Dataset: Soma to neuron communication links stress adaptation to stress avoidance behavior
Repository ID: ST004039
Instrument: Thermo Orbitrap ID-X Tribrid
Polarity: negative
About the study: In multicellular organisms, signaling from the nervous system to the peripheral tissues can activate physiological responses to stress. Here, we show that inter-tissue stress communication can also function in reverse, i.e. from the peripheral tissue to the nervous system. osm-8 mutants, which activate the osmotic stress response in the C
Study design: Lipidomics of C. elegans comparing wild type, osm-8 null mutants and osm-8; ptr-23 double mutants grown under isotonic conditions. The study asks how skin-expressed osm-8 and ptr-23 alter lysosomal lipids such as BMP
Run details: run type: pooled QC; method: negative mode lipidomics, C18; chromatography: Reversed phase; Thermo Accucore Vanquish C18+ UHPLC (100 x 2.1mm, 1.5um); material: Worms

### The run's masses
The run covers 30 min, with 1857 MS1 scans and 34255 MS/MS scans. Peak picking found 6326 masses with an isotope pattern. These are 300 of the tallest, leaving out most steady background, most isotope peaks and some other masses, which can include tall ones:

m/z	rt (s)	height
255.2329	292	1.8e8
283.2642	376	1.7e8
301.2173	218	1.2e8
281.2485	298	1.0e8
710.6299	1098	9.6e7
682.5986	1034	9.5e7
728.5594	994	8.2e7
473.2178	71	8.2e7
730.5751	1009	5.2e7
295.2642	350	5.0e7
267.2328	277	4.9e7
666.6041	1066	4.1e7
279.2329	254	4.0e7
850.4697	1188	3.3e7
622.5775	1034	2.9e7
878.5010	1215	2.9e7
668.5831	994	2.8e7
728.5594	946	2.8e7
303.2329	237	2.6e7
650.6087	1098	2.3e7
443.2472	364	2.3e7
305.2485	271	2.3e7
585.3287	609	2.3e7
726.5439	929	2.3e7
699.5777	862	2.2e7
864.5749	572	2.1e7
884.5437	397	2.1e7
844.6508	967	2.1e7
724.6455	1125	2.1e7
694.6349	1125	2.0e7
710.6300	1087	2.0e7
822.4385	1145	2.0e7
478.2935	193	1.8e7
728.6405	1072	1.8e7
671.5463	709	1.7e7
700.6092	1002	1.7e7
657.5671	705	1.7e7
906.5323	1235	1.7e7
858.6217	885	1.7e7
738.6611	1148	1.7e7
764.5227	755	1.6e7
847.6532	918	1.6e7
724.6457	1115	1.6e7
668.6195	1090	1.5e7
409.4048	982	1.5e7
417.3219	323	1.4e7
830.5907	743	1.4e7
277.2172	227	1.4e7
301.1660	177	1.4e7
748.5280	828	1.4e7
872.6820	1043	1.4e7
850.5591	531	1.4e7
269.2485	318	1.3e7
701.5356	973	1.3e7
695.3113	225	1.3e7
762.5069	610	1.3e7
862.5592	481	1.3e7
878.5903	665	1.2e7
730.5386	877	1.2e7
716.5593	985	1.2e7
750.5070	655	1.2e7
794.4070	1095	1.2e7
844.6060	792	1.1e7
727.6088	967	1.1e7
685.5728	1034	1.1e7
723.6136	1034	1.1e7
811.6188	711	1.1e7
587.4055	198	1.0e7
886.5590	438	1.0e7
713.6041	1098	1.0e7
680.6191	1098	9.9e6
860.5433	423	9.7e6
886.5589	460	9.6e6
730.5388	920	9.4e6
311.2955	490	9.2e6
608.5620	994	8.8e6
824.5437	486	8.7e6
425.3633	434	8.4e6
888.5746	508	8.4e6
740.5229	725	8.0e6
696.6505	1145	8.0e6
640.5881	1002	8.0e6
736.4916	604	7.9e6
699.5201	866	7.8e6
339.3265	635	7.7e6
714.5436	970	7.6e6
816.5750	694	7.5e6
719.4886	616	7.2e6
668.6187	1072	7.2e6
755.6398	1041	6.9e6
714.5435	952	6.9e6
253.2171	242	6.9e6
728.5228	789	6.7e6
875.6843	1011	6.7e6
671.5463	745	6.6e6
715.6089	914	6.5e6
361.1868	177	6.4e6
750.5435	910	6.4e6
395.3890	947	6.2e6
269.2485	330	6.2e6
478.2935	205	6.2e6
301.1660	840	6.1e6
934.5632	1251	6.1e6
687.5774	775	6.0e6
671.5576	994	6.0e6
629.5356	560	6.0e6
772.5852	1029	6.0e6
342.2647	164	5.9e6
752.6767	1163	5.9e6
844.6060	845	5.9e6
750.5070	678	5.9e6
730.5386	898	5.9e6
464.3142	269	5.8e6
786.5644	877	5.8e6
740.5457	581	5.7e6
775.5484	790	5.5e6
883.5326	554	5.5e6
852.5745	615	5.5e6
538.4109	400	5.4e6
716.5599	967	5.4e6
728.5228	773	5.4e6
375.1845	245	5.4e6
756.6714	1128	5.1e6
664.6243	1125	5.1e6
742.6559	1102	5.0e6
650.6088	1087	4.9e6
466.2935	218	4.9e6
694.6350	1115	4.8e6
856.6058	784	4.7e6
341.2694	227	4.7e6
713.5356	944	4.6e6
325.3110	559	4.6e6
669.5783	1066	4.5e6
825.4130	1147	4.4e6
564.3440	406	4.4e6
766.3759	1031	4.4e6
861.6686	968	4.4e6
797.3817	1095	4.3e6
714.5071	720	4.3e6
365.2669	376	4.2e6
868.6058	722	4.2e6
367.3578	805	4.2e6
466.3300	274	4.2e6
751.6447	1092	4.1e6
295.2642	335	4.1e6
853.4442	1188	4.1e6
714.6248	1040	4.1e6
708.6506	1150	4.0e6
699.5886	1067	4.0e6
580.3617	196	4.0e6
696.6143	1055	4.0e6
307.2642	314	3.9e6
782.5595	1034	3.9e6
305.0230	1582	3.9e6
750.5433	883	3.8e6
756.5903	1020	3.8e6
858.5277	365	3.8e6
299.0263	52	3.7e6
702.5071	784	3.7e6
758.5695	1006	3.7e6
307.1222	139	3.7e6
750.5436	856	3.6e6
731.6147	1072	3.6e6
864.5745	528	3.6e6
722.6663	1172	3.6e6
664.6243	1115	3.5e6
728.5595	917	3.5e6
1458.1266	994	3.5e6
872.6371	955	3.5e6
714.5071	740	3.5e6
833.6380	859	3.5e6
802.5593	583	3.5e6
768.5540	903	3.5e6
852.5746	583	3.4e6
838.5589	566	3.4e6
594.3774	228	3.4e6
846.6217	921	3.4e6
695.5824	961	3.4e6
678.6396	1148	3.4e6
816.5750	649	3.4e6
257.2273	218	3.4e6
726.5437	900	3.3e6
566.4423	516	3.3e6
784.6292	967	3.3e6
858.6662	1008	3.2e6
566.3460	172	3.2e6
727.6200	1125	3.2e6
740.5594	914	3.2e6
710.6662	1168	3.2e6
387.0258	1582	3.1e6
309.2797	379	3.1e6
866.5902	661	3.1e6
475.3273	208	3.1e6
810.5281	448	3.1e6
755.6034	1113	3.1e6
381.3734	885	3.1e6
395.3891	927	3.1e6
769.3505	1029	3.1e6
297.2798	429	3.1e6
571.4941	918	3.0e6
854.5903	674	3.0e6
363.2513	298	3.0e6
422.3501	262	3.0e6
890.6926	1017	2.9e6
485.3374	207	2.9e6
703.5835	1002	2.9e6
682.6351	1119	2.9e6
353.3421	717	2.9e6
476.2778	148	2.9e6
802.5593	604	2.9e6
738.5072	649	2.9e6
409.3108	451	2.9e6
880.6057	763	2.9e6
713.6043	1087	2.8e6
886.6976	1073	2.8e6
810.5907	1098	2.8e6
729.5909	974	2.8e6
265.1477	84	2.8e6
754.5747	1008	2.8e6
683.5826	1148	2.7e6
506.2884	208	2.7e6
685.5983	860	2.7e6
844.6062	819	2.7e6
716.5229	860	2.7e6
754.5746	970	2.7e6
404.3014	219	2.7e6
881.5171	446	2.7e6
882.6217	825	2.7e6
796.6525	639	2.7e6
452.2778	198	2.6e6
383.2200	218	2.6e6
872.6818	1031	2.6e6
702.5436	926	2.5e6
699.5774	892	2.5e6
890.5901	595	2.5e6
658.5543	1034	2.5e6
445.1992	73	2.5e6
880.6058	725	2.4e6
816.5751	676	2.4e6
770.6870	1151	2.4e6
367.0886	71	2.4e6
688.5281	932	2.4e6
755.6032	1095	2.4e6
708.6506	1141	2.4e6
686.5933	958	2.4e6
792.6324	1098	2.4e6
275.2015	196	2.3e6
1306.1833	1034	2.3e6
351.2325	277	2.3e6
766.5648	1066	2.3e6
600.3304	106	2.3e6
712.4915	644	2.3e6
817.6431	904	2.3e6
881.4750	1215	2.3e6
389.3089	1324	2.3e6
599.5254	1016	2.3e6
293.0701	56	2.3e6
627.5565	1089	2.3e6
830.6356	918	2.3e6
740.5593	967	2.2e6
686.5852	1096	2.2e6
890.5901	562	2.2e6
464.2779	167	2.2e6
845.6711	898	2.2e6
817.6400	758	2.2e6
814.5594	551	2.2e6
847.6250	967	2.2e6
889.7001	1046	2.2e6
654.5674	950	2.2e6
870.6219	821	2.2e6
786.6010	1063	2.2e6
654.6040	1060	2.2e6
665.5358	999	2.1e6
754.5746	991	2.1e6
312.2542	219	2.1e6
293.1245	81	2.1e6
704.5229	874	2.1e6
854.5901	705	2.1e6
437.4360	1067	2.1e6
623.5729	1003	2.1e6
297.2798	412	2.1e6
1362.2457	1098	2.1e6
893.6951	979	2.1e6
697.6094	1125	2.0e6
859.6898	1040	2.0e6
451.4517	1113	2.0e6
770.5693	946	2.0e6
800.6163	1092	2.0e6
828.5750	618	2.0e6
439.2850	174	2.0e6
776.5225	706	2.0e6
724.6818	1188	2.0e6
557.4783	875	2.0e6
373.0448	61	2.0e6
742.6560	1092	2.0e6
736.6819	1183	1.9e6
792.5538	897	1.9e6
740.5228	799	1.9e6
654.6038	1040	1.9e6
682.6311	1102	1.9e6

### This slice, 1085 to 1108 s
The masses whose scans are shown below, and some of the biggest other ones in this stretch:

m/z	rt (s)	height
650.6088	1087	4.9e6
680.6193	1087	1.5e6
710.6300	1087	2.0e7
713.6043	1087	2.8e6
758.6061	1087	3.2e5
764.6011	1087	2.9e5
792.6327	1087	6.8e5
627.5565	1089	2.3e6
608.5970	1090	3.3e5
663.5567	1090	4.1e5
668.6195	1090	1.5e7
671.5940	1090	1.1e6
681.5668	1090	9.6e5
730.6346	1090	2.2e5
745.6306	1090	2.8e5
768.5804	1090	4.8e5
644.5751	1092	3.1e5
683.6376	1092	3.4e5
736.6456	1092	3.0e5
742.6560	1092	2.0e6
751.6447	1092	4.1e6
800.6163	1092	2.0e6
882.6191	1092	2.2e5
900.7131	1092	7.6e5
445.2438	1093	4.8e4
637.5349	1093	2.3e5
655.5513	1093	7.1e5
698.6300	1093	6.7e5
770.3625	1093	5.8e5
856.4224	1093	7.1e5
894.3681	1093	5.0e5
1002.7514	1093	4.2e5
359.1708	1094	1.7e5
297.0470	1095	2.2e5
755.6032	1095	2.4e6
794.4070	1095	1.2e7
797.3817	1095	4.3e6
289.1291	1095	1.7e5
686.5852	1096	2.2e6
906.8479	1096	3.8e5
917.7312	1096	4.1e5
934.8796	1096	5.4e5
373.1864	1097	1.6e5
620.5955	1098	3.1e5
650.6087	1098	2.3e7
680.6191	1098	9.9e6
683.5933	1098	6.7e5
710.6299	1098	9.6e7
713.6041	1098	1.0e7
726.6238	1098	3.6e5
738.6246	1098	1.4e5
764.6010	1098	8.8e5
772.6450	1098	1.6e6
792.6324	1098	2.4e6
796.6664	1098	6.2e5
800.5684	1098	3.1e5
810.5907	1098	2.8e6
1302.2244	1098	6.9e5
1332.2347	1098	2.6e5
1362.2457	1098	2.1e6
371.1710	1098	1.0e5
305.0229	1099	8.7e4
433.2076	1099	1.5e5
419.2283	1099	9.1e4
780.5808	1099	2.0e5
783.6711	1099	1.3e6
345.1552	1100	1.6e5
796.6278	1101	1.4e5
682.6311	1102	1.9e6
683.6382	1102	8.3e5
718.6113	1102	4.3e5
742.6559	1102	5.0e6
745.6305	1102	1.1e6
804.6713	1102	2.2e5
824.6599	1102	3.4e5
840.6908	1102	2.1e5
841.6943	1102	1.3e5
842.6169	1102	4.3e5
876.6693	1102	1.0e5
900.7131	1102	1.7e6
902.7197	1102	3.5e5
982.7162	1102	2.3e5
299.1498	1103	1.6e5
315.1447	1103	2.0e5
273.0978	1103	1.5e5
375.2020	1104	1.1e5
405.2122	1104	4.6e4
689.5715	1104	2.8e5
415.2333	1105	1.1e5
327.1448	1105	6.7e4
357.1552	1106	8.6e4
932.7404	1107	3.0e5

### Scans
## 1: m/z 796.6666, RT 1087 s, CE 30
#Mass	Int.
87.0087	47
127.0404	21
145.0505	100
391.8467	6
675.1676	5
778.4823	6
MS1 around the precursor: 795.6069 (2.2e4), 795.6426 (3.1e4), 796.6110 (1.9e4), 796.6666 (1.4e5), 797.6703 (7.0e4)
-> Ion formula probably C47H90NO8-. This ion alone may not settle the call.
Peak assignments: 87.0087 C3H3O3-; 127.0404 C6H7O3-; 145.0505 C6H9O4-

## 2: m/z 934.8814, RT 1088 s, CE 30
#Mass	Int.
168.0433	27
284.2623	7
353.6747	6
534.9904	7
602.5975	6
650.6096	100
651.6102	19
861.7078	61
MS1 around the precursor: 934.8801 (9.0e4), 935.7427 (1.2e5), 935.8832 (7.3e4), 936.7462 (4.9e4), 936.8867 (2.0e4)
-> Ion formula probably C59H116NO6-. A better scan would help confirm this.
Peak assignments: 168.0433 C8H8O4-•; 650.6096 C41H80NO4-

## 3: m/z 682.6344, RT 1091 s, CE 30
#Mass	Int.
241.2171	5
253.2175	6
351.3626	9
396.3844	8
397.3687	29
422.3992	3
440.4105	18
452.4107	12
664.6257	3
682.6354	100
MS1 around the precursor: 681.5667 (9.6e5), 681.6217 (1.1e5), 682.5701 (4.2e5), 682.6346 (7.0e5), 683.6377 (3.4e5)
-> Composition C42H84NO5-; not identified further.
Peak assignments: 241.2171 C15H29O2-; 253.2175 C16H29O2-; 351.3626 C24H47O-; 396.3844 C25H50NO2-; 397.3687 C25H49O3-; 422.3992 C27H52NO2-; 440.4105 C27H54NO3-; 452.4107 C28H54NO3-; 664.6257 C42H82NO4- (loss of H2O); 682.6354 C42H84NO5- precursor

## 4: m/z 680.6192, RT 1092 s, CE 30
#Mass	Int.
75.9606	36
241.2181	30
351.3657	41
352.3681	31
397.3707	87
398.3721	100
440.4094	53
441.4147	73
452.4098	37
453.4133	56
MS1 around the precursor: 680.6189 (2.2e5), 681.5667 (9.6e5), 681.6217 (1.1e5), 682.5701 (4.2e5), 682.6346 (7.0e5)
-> Composition C42H82NO5-; not identified further. A better scan would help confirm this.

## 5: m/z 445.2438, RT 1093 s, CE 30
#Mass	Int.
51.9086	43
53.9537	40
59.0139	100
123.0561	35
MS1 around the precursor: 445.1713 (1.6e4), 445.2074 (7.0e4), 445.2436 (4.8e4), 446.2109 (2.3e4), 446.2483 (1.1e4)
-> Ion formula probably C22H37O9-. A better scan would help confirm this. Some main peaks are unassigned, so the spectrum may be mixed. The spectrum may be mixed.

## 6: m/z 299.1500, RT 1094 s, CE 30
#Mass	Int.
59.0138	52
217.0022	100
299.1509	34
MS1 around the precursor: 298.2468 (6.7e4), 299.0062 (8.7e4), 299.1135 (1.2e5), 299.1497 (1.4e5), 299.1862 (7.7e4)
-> Composition C15H23O6-; not identified further. This ion alone may not settle the call. The spectrum may be mixed.

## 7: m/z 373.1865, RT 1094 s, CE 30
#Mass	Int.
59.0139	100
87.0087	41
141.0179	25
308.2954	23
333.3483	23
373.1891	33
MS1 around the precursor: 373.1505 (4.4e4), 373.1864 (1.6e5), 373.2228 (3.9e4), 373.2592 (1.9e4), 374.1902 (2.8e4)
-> Ion formula probably C18H29O8-.
Peak assignments: 59.0139 C2H3O2-; 87.0087 C3H3O3-; 373.1891 C18H29O8- precursor

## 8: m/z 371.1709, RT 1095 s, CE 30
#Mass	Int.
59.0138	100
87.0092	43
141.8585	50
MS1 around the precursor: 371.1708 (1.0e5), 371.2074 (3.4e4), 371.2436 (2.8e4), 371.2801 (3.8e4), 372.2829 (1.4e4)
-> Ion formula probably C18H27O8-. The spectrum may be mixed.
Peak assignments: 59.0138 C2H3O2-; 87.0092 C3H3O3-

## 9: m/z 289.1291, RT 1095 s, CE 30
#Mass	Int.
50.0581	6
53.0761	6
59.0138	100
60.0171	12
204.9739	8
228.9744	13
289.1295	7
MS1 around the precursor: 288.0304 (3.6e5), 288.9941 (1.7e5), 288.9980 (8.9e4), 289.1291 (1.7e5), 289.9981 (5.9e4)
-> Ion formula probably C13H21O7-. A better scan would help confirm this. The spectrum may be mixed.
Peak assignments: 59.0138 C2H3O2-; 289.1295 C13H21O7- precursor

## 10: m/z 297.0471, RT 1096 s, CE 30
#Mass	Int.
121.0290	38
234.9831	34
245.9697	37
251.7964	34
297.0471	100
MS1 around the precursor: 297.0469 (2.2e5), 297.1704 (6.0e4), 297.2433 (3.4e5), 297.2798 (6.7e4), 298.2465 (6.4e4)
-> Reads as inorganic or metal-containing ion. The spectrum may be mixed.

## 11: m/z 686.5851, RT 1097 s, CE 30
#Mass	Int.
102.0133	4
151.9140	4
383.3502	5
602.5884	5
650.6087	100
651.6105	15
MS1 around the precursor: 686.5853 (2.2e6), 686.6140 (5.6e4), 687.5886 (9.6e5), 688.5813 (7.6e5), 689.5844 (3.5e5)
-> Composition C41H81ClNO4-; not identified further. This ion alone may not settle the call.
Peak assignments: 602.5884 C40H76NO2-; 650.6087 C41H80NO4- (loss of HCl)

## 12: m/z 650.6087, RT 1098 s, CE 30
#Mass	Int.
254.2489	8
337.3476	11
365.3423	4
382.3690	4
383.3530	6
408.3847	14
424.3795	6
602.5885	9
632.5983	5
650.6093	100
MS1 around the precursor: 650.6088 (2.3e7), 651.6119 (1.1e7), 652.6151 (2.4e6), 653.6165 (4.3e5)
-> Comes out with scan 11, and the two masses fit one molecule, C41H81NO4, as [M+Cl]- there and [M-H]- here. That would make the ion C41H80NO4-.
Peak assignments: 254.2489 C16H32NO-; 337.3476 C23H45O-; 365.3423 C24H45O2-; 382.3690 C24H48NO2-; 383.3530 C24H47O3-; 408.3847 C26H50NO2-; 424.3795 C26H50NO3-; 602.5885 C40H76NO2- (loss of CH4O2); 632.5983 C41H78NO3- (loss of H2O); 650.6093 C41H80NO4- precursor

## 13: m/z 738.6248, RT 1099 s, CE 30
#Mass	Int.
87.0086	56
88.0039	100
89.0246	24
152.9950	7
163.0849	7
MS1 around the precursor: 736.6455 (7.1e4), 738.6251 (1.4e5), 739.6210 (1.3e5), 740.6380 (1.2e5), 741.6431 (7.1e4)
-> C44H84NO7- fits the precursor's mass; [M+CH3COO]- of C42H81NO5. Structure not assigned.
Peak assignments: 87.0086 C3H3O3-; 88.0039 C2H2NO3-; 89.0246 C3H5O3-

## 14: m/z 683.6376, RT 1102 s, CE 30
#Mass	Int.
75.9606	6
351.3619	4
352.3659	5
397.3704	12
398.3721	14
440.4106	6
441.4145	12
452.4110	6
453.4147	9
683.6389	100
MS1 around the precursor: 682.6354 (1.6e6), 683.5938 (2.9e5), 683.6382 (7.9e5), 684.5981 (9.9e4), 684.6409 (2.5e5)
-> Ion formula probably C42H84NO5-. What was isolated is the M+1 isotope of that ion.

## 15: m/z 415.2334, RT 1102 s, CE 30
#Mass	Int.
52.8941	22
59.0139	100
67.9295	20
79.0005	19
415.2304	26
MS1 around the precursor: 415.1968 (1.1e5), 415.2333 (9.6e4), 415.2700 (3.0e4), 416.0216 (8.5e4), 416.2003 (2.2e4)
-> Ion formula probably C21H35O8-. The spectrum may be mixed.
Peak assignments: 59.0139 C2H3O2-; 415.2304 C21H35O8- precursor

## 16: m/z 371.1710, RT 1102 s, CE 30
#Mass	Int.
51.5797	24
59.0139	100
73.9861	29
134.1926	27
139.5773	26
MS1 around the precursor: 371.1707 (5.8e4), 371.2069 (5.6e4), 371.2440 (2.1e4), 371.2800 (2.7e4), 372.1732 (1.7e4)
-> Composition C18H27O8-; not identified further. A better scan would help confirm this. The spectrum may be mixed.

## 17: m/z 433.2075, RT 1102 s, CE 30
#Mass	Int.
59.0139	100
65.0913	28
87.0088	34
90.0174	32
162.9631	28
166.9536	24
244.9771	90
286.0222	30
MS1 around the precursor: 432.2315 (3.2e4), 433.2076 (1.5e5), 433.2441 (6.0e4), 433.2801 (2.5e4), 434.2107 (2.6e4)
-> Ion formula probably C20H33O10-. A better scan would help confirm this. Some main peaks are unassigned, so the spectrum may be mixed.

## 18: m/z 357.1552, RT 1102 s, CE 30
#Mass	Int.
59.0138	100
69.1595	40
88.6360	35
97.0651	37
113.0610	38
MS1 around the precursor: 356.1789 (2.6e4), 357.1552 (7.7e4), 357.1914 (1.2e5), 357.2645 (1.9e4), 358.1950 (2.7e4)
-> Composition C17H25O8-; not identified further. The spectrum may be mixed.
Peak assignments: 59.0138 C2H3O2-; 97.0651 C6H9O-; 113.0610 C6H9O2-

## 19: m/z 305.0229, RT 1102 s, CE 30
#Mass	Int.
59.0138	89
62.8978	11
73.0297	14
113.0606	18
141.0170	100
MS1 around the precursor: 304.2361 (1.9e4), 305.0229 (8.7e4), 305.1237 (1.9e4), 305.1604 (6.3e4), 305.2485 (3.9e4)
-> Probably not a sample metabolite as such: salt cluster ion, C8H12O8Na3-. The spectrum may be mixed.

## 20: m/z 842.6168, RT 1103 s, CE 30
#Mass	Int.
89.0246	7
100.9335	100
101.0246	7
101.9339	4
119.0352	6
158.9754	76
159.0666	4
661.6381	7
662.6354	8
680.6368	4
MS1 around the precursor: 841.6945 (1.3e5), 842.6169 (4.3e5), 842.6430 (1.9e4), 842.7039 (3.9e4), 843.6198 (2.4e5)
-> Unassigned.

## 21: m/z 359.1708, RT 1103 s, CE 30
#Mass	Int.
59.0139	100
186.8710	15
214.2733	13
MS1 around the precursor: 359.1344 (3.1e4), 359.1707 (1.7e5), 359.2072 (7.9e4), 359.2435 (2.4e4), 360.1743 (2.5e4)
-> Composition C17H27O8-; not identified further.
Peak assignments: 59.0139 C2H3O2-

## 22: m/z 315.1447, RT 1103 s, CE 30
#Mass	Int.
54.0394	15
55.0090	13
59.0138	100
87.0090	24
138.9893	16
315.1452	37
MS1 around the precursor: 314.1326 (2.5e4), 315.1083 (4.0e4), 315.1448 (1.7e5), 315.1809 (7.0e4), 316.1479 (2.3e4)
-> Ion formula probably C15H23O7-.
Peak assignments: 59.0138 C2H3O2-; 87.0090 C3H3O3-; 315.1452 C15H23O7- precursor

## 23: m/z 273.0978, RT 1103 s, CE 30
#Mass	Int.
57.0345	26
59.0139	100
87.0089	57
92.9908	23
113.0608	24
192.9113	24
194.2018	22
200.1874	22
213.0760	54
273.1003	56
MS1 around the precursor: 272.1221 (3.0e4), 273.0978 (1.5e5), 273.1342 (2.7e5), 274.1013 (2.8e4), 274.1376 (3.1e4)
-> Precursor loses C2H4O2 to 213.0760. The spectrum may be mixed.

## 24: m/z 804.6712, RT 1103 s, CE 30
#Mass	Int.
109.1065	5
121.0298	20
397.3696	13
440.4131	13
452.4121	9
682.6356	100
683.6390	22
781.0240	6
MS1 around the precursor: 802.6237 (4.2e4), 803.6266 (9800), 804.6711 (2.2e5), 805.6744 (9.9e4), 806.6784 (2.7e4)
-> Ion formula probably C49H90NO7-.
Peak assignments: 121.0298 C7H5O2-; 397.3696 C25H49O3-; 452.4121 C28H54NO3-; 682.6356 C42H84NO5-

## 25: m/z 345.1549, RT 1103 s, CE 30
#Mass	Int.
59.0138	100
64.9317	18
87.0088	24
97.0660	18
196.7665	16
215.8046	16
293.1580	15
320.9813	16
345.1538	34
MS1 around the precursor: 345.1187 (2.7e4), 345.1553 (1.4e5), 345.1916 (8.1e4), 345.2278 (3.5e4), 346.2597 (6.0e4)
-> Composition C16H25O8-; not identified further. A better scan would help confirm this. The spectrum may be mixed.
Peak assignments: 59.0138 C2H3O2-; 87.0088 C3H3O3-; 97.0660 C6H9O-; 345.1538 C16H25O8- precursor

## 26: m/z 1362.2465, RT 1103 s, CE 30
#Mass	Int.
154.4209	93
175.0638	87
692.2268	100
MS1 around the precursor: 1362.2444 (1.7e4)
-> Composition C84H165N2O10-; not identified further. This ion alone may not settle the call. Some main peaks are unassigned, so the spectrum may be mixed.

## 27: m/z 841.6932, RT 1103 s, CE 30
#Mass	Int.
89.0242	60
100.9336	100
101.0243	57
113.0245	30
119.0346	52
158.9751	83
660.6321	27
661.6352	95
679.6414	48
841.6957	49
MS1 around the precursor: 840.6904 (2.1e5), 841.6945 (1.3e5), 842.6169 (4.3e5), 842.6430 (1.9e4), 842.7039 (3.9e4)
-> Composition C49H94NO9-; not identified further. What was isolated is the M+1 isotope of that ion.

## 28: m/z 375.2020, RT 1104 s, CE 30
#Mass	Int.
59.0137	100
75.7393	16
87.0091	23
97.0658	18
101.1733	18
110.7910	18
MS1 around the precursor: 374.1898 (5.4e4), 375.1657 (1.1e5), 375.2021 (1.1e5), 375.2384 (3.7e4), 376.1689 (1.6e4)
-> Composition C18H31O8-; not identified further. The spectrum may be mixed.
Peak assignments: 59.0137 C2H3O2-; 87.0091 C3H3O3-; 97.0658 C6H9O-

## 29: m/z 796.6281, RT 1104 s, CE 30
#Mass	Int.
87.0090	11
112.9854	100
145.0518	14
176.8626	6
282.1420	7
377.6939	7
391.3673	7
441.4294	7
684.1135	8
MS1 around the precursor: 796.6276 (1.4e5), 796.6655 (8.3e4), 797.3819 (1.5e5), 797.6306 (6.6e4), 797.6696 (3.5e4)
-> Tentatively the lipid Cer 42:0;O4 (C42H85NO5, [M+CF3COO]-). This ion alone may not settle the call. The spectrum may be mixed.
Peak assignments: 87.0090 C3H3O3-; 112.9854 C2F3O2-

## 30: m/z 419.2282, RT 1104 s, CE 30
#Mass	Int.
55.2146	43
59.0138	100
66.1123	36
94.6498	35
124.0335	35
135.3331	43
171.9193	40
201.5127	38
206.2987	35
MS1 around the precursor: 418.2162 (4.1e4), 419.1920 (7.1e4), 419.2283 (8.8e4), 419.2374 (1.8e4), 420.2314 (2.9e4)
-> Ion formula probably C20H35O9-. Some main peaks are unassigned, so the spectrum may be mixed. The spectrum may be mixed.

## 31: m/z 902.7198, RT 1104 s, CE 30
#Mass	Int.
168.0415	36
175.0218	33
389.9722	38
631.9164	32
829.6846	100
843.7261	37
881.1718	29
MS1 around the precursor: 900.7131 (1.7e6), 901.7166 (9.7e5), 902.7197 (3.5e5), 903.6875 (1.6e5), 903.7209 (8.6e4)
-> Ion formula probably C51H98NO11-. What was isolated is the M+2 isotope of that ion.

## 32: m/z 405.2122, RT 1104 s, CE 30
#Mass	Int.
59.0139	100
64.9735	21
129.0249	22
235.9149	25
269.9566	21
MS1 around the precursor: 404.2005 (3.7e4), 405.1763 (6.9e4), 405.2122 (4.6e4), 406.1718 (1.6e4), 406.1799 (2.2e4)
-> Ion formula probably C19H33O9-. A better scan would help confirm this. The spectrum may be mixed.
Peak assignments: 59.0139 C2H3O2-

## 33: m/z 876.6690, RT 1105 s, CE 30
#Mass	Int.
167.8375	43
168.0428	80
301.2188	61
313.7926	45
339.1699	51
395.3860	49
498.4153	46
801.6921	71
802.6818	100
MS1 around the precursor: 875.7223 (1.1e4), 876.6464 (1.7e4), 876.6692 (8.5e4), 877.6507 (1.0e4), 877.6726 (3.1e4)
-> Tentatively the lipid PE 41:0 (C46H92NO8P, [M+CH3COO]-).

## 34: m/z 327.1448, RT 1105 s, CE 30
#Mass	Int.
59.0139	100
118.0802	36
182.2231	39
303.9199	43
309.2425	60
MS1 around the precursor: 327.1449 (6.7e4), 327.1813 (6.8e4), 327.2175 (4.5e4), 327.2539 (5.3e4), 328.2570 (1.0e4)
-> Ion formula probably C16H23O7-. A better scan would help confirm this. The spectrum may be mixed.

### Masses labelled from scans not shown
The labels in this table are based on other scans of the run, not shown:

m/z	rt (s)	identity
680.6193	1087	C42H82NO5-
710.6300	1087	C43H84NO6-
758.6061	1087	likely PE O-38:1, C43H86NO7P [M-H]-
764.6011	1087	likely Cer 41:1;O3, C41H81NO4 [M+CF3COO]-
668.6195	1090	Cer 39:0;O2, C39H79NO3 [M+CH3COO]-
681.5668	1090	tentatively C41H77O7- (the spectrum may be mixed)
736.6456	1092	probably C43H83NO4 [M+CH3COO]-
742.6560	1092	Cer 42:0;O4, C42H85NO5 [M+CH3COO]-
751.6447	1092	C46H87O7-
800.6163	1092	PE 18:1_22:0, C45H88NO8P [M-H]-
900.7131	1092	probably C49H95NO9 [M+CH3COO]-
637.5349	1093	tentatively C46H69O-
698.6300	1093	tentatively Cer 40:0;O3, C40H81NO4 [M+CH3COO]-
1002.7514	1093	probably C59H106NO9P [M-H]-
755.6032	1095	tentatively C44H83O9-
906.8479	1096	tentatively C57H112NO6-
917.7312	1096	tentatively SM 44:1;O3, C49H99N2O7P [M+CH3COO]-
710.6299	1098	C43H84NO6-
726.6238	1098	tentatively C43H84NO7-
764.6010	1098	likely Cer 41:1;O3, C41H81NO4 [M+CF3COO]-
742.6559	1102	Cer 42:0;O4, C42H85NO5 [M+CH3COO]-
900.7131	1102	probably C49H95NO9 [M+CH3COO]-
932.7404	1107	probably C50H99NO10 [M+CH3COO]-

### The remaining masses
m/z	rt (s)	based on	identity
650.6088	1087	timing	probably [M-H]- of the molecule that gives 764.6011 (likely Cer 41:1;O3)
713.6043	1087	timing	probably [M+NO3]- of the molecule that gives 764.6011 (likely Cer 41:1;O3)
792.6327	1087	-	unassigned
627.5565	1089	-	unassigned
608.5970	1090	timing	probably [M-H]- of the molecule that gives 668.6195 (Cer 39:0;O2)
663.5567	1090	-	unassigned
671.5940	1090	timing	probably [M+NO3]- of the molecule that gives 668.6195 (Cer 39:0;O2)
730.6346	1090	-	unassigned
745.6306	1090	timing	probably [M+NO3]- of the molecule that gives 742.6560 (Cer 42:0;O4)
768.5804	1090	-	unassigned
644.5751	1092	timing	probably [M+Cl]- of the molecule that gives 668.6195 (Cer 39:0;O2)
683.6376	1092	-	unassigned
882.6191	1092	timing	probably [M-H+CH3COONa]- of the molecule that gives 800.6163 (PE 18:1_22:0)
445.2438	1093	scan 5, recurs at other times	tentatively C22H37O9- (the spectrum may be mixed) (perhaps background, or a peak's tail)
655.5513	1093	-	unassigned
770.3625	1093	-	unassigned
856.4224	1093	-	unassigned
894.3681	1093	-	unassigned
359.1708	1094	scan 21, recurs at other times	C17H27O8- (perhaps background, or a peak's tail)
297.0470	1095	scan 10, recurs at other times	probably an inorganic or metal-containing ion (perhaps background, or a peak's tail)
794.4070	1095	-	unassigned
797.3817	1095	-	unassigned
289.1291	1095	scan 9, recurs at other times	tentatively C13H21O7- (the spectrum may be mixed) (perhaps background, or a peak's tail)
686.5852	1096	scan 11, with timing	probably [M+Cl]- of the molecule that gives 764.6010 (likely Cer 41:1;O3)
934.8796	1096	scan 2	tentatively C59H116NO6-
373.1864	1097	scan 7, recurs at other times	tentatively C18H29O8- (perhaps background, or a peak's tail)
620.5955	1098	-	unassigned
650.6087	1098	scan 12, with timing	probably [M-H]- of the molecule that gives 764.6010 (likely Cer 41:1;O3)
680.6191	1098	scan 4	probably C42H82NO5-
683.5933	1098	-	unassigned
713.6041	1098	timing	probably [M+NO3]- of the molecule that gives 764.6010 (likely Cer 41:1;O3)
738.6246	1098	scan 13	probably C42H81NO5 [M+CH3COO]-
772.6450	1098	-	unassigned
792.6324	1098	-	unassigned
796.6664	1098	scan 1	tentatively C47H90NO8-
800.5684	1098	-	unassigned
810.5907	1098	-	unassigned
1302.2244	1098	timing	probably [2M-H]- of the molecule that gives 764.6010 (likely Cer 41:1;O3)
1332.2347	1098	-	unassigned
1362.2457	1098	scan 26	probably C84H165N2O10- (the spectrum may be mixed)
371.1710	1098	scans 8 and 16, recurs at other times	tentatively C18H27O8- (the spectrum may be mixed) (perhaps background, or a peak's tail)
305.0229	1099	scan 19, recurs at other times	probably a salt cluster ion (perhaps background, or a peak's tail)
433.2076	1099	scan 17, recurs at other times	tentatively C20H33O10- (the spectrum may be mixed) (perhaps background, or a peak's tail)
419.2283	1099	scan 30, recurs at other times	tentatively C20H35O9- (the spectrum may be mixed) (perhaps background, or a peak's tail)
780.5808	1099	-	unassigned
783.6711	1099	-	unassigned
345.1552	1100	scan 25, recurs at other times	probably C16H25O8- (the spectrum may be mixed) (perhaps background, or a peak's tail)
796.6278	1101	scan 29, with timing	probably [M+CF3COO]- of the molecule that gives 742.6559 (Cer 42:0;O4)
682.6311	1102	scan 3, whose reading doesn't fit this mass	unassigned
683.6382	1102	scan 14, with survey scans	probably an isotope peak of 682.6311
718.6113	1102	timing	probably [M+Cl]- of the molecule that gives 742.6559 (Cer 42:0;O4)
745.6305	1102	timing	probably [M+NO3]- of the molecule that gives 742.6559 (Cer 42:0;O4)
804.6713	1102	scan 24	tentatively C49H90NO7-
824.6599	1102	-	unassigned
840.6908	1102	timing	probably [M-H]- of the molecule that gives 900.7131 (C49H95NO9)
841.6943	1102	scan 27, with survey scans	probably an isotope peak of 840.6908
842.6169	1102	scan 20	unassigned
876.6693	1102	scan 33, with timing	tentatively PE 41:0, C46H92NO8P [M+CH3COO]-, though it may just be [M+Cl]- of the molecule that gives 900.7131 (C49H95NO9)
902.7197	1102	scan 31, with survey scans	probably an isotope peak of 900.7131
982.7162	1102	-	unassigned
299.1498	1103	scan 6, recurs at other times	probably C15H23O6- (the spectrum may be mixed) (perhaps background, or a peak's tail)
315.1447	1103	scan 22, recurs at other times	tentatively C15H23O7- (perhaps background, or a peak's tail)
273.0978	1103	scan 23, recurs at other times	unassigned (perhaps background, or a peak's tail)
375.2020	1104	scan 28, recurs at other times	C18H31O8- (the spectrum may be mixed) (perhaps background, or a peak's tail)
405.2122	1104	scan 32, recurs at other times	tentatively C19H33O9- (the spectrum may be mixed) (perhaps background, or a peak's tail)
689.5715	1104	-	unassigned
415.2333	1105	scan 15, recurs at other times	tentatively C21H35O8- (the spectrum may be mixed) (perhaps background, or a peak's tail)
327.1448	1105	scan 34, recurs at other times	tentatively C16H23O7- (the spectrum may be mixed) (perhaps background, or a peak's tail)
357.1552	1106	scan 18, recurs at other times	C17H25O8- (the spectrum may be mixed) (perhaps background, or a peak's tail)

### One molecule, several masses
- At 1087 s, 3 masses probably come from one molecule, likely Cer 41:1;O3 (C41H81NO4): 764.6011 [M+CF3COO]-, 650.6088 [M-H]- and 713.6043 [M+NO3]-.
- At 1090 s, 4 masses probably come from one molecule, Cer 39:0;O2 (C39H79NO3): 668.6195 [M+CH3COO]-, 608.5970 [M-H]-, 644.5751 [M+Cl]- and 671.5940 [M+NO3]-.
- At 1092 s, 2 masses probably come from one molecule, PE 18:1_22:0 (C45H88NO8P): 800.6163 [M-H]- and 882.6191 [M-H+CH3COONa]-.
- At 1092 s, 2 masses probably come from one molecule, Cer 42:0;O4 (C42H85NO5): 742.6560 [M+CH3COO]- and 745.6306 [M+NO3]-.
- At 1098 s, 5 masses probably come from one molecule, likely Cer 41:1;O3 (C41H81NO4): 764.6010 [M+CF3COO]-, 650.6087 [M-H]-, 686.5852 [M+Cl]-, 713.6041 [M+NO3]- and 1302.2244 [2M-H]-.
- At 1102 s, 4 masses probably come from one molecule, Cer 42:0;O4 (C42H85NO5): 742.6559 [M+CH3COO]-, 718.6113 [M+Cl]-, 745.6305 [M+NO3]- and 796.6278 [M+CF3COO]-.
- At 1102 s, 2 masses probably come from one molecule, C49H95NO9: 900.7131 [M+CH3COO]- and 840.6908 [M-H]-.